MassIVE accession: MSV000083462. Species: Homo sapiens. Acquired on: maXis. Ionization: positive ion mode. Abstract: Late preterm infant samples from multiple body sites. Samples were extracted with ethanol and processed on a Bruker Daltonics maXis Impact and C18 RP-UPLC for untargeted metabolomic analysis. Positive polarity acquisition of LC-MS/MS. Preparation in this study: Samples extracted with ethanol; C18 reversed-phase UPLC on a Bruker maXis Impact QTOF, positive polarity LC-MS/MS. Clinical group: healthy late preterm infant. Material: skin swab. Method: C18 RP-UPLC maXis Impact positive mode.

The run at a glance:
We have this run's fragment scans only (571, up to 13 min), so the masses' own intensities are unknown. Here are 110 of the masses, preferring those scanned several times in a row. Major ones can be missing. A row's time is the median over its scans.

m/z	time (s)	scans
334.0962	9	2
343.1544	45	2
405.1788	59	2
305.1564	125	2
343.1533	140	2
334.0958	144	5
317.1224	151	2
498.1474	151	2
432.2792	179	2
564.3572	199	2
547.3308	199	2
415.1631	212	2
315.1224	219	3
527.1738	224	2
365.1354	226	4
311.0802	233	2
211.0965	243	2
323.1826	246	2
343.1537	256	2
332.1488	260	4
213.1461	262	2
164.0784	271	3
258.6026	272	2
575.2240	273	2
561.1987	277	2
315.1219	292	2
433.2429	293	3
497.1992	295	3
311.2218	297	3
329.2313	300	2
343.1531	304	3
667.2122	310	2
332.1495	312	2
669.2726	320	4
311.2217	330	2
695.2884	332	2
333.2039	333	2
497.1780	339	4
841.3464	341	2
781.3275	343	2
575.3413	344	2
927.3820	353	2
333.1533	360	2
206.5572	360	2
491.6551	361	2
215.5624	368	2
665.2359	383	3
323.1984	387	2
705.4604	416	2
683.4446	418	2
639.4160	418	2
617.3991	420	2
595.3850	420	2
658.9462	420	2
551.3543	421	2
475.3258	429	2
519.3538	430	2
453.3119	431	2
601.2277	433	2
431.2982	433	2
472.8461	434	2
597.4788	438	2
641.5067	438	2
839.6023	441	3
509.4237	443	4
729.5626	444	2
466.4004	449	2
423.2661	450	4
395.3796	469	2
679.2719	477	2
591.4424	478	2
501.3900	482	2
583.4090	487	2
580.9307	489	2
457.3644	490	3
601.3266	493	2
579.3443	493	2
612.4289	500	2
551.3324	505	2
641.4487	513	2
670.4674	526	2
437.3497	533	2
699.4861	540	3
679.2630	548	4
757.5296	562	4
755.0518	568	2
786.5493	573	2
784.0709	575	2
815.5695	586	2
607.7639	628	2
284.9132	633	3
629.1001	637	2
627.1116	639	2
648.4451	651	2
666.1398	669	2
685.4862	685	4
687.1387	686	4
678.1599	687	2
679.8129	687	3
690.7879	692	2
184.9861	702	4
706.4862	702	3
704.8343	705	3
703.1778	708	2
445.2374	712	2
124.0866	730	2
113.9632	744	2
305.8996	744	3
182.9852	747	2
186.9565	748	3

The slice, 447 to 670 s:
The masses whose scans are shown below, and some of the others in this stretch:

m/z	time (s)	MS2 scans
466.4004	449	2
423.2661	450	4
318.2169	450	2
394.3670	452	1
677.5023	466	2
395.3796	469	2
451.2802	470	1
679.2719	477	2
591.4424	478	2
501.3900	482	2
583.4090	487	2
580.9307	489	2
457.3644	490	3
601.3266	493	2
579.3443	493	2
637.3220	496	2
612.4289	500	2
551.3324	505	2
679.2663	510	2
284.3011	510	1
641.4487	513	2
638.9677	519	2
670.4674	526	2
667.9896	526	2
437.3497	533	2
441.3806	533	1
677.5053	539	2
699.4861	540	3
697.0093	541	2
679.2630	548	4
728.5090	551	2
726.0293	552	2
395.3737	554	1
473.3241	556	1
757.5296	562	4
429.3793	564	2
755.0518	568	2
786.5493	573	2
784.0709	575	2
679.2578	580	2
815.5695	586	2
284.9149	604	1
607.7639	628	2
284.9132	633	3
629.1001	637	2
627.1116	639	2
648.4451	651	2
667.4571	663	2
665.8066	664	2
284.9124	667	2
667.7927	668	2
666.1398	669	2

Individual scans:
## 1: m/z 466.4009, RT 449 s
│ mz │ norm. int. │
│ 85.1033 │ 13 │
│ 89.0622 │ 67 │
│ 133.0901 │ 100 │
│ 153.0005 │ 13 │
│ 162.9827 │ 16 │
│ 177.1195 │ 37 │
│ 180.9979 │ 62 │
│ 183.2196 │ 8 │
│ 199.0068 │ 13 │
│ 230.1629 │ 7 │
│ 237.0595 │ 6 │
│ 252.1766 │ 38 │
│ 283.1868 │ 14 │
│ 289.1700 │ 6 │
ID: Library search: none. No confident formula.

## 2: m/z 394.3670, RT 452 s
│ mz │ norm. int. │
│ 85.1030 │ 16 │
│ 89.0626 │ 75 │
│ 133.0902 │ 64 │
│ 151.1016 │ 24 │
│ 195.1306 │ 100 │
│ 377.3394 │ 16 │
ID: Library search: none. No confident formula. Losses from the precursor: NH3 to 377.3394. By mass alone: 85.1030 C6H13+.

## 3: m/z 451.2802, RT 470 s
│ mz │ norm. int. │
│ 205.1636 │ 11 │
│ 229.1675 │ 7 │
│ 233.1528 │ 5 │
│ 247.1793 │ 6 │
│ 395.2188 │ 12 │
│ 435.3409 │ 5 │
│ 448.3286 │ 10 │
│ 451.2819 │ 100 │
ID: Ion formula probably C27H40NaO4+. This ion alone may not settle the call.

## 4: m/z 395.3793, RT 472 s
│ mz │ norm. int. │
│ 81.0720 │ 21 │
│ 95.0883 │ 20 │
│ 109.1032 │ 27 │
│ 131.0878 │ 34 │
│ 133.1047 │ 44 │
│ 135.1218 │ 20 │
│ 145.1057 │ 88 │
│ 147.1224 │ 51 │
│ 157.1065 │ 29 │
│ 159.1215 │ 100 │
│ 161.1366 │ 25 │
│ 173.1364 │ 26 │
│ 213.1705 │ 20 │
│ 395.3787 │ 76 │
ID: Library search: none. No confident formula. By mass alone: 109.1032 C8H13+.

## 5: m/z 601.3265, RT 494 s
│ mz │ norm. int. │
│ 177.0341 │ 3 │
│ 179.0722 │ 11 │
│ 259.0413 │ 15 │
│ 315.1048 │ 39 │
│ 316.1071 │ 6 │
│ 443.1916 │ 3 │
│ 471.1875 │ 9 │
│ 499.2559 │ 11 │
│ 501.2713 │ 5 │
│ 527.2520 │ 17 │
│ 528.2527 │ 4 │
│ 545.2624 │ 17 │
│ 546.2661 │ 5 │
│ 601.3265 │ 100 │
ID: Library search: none. Candidate ion formulas, none certain: C30H49O12+ 0.09. Losses from the precursor: C4H8 to 545.2624.

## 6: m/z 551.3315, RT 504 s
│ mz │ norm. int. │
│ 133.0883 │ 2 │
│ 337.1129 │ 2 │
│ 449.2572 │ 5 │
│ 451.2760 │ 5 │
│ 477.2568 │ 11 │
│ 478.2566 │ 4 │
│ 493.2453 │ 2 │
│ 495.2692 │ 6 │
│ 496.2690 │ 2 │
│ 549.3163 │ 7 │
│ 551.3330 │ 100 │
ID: Ion C33H44FN2O4+, likely [M+H]+ of C33H43FN2O4; structure open.
Annotated peaks: 477.2568 C29H34FN2O3+ loss of C4H10O | 493.2453 C29H34FN2O4+ loss of C4H10 | 495.2692 C29H36FN2O4+ loss of C4H8 | 551.3330 C33H44FN2O4+ (precursor)
Chance of each structure for C33H43FN2O4 [M+H]+: 0.43 Cc1nc2c(cc(C3CCC(C)(C)CC3)n2C)c(-c2cc(F)c3c(c2C)CCCO3)c1C(OC(C)(C)C)C(=O)O | 0.57 something else

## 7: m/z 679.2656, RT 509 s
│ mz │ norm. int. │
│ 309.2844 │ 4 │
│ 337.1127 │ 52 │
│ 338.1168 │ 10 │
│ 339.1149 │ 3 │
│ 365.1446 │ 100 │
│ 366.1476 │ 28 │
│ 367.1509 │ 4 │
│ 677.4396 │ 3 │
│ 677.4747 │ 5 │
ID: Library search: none. Candidate ion formulas, none certain: C33H43O15+ 0.17.

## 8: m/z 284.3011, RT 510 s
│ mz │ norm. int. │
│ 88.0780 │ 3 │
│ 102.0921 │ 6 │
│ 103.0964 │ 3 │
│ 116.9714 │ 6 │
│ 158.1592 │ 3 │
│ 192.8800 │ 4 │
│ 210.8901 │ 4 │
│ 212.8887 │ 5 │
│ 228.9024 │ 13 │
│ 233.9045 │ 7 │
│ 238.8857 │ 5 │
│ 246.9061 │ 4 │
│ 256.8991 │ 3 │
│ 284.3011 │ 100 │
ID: Likely inorganic or metal-containing ion.

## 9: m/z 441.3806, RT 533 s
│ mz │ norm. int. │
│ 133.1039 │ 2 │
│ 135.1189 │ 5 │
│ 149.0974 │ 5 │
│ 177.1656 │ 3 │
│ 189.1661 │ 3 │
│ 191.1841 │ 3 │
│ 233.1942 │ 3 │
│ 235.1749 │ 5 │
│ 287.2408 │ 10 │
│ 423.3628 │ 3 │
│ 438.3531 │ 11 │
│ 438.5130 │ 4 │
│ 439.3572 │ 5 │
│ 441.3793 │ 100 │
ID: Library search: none. No confident formula. By mass alone: 135.1189 C10H15+.

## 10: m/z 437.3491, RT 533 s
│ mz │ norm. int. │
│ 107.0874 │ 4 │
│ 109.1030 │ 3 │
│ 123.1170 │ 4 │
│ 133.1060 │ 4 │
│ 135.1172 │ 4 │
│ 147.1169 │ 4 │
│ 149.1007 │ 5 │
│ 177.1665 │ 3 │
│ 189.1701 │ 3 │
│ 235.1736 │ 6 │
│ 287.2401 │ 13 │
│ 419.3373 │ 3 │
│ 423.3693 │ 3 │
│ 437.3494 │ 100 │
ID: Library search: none. No confident formula. Losses from the precursor: H2O to 419.3373. By mass alone: 109.1030 C8H13+, 107.0874 C8H11+.

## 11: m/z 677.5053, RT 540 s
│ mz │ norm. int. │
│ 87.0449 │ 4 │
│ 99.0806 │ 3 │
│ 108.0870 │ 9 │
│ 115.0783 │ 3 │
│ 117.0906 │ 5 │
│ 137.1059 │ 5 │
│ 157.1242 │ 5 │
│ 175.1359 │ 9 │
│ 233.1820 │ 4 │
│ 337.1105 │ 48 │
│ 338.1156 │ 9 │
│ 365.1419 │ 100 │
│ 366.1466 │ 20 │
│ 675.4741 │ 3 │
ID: Ion formula probably C37H70N2NaO7+. This scan alone may not settle the call.

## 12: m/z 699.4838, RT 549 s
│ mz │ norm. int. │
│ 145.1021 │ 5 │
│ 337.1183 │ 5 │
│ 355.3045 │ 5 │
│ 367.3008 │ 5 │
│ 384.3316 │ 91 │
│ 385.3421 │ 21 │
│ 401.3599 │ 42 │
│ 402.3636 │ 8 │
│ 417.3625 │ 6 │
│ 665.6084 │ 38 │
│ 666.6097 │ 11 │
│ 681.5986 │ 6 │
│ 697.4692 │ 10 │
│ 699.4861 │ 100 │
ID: Ion formula probably C38H69NO8P+. The selected precursor is its M+1 isotope peak.

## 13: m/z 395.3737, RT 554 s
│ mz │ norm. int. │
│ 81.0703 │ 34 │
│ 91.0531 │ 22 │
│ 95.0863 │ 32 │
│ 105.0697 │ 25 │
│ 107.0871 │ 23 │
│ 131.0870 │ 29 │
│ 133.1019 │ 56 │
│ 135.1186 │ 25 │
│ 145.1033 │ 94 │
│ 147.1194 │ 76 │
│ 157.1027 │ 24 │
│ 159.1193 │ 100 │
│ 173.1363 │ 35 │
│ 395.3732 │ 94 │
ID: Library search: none. No confident formula. By mass alone: 135.1186 C10H15+, 107.0871 C8H11+, 95.0863 C7H11+.

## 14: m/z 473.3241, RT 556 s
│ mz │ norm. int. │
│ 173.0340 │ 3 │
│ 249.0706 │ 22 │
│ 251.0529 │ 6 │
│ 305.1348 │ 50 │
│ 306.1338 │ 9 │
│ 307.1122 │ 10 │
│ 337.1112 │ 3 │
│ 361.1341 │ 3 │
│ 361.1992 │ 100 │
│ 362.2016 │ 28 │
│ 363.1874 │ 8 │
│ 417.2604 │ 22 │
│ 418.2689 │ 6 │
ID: Ion formula probably C29H46O3P+. This scan alone may not settle the call. Much of the strong signal is not assigned to this ion.

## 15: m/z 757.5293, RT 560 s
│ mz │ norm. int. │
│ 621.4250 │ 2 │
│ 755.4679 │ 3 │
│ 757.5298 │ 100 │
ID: Ion formula probably C42H75N2NaO6P+. This ion alone may not settle the call.

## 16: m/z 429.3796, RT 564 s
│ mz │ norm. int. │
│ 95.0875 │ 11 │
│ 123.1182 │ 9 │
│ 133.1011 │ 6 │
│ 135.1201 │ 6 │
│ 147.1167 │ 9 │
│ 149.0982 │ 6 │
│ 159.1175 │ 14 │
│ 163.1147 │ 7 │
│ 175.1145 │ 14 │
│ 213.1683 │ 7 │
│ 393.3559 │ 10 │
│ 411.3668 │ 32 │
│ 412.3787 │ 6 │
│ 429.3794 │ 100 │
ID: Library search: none. No confident formula. Losses from the precursor: H2O to 411.3668, 2 H2O to 393.3559. By mass alone: 123.1182 C9H15+, 95.0875 C7H11+.

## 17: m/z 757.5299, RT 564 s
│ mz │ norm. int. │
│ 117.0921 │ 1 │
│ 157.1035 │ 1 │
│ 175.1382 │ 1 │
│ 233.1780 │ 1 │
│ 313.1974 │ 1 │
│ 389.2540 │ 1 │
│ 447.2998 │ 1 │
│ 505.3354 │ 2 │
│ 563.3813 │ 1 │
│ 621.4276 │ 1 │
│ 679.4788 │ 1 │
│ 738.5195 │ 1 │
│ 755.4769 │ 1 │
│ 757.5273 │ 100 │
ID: Ion formula probably C42H75N2NaO6P+. This ion alone may not settle the call.
Annotated peaks: 117.0921 C6H13O2+ | 679.4788 C36H69N2NaO6P+ loss of C6H6 | 757.5273 C42H75N2NaO6P+ (precursor)

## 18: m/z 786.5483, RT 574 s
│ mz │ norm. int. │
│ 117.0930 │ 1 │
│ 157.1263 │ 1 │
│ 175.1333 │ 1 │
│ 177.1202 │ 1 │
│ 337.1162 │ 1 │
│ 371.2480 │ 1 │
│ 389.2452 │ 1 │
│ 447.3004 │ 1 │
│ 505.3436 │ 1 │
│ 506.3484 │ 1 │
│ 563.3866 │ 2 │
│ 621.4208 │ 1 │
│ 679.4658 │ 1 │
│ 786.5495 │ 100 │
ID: Tentatively the lipid PC O-36:6 (C44H78NO7P, [M+Na]+). This ion alone may not settle the call.
Annotated peaks: 117.0930 C6H13O2+ | 175.1333 C9H19O3+ | 786.5495 C44H78NNaO7P+ (precursor)

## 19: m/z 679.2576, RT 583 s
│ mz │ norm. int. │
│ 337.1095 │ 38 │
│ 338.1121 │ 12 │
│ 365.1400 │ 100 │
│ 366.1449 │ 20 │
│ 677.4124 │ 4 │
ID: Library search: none. Candidate ion formulas, none certain: C33H43O15+ 0.22; C40H39O10+ 0.12.

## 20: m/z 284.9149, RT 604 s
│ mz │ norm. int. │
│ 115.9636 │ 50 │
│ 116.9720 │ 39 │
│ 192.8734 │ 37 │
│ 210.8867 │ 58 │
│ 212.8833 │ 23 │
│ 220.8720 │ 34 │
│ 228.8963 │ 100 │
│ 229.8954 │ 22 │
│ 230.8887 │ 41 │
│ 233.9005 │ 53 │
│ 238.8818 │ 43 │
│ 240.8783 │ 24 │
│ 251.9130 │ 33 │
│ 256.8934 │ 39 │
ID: Likely inorganic or metal-containing ion.

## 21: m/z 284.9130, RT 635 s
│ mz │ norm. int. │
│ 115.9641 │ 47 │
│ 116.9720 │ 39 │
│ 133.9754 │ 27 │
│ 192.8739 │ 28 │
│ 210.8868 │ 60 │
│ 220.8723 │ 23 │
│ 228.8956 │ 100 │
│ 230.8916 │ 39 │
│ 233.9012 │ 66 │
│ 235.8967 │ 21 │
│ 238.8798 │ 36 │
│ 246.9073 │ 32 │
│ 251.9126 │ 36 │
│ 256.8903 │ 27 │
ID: Likely inorganic or metal-containing ion.

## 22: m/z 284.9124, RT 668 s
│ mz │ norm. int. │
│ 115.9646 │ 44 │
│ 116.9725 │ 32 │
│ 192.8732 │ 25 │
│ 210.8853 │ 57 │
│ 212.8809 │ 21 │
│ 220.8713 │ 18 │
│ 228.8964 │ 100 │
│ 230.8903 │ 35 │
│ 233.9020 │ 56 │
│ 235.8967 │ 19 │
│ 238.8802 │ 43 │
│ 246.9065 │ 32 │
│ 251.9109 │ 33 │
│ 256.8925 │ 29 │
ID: Likely inorganic or metal-containing ion.

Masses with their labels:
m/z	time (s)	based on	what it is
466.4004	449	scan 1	unassigned
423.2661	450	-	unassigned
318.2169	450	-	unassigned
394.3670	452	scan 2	unassigned
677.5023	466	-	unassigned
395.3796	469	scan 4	unassigned
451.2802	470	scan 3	tentatively C27H40NaO4+
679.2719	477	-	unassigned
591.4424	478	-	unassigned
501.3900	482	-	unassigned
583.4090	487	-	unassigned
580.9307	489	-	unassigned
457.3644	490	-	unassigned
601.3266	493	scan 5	unassigned
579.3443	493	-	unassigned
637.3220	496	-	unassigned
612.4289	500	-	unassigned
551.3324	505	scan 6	probably C33H43FN2O4 [M+H]+
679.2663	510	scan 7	unassigned
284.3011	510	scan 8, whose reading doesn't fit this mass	unassigned
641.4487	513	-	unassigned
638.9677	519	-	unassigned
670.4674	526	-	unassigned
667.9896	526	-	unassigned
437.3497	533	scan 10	unassigned
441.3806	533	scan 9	unassigned
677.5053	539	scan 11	tentatively C37H70N2NaO7+
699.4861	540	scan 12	perhaps an isotope peak of C38H69NO8P+
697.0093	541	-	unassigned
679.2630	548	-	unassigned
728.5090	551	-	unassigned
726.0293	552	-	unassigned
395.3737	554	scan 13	unassigned
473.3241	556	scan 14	tentatively C29H46O3P+ (the spectrum may be mixed)
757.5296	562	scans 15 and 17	tentatively C42H75N2NaO6P+
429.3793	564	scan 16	unassigned
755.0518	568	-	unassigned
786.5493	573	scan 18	tentatively PC O-36:6, C44H78NO7P [M+Na]+
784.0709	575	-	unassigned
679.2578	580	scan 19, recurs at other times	unassigned (perhaps background, or a peak's tail)
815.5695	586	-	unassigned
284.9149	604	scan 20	probably an inorganic or metal-containing ion
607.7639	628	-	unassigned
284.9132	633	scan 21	probably an inorganic or metal-containing ion
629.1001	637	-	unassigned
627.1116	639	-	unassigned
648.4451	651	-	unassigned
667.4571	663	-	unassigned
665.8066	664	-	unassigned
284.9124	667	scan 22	probably an inorganic or metal-containing ion
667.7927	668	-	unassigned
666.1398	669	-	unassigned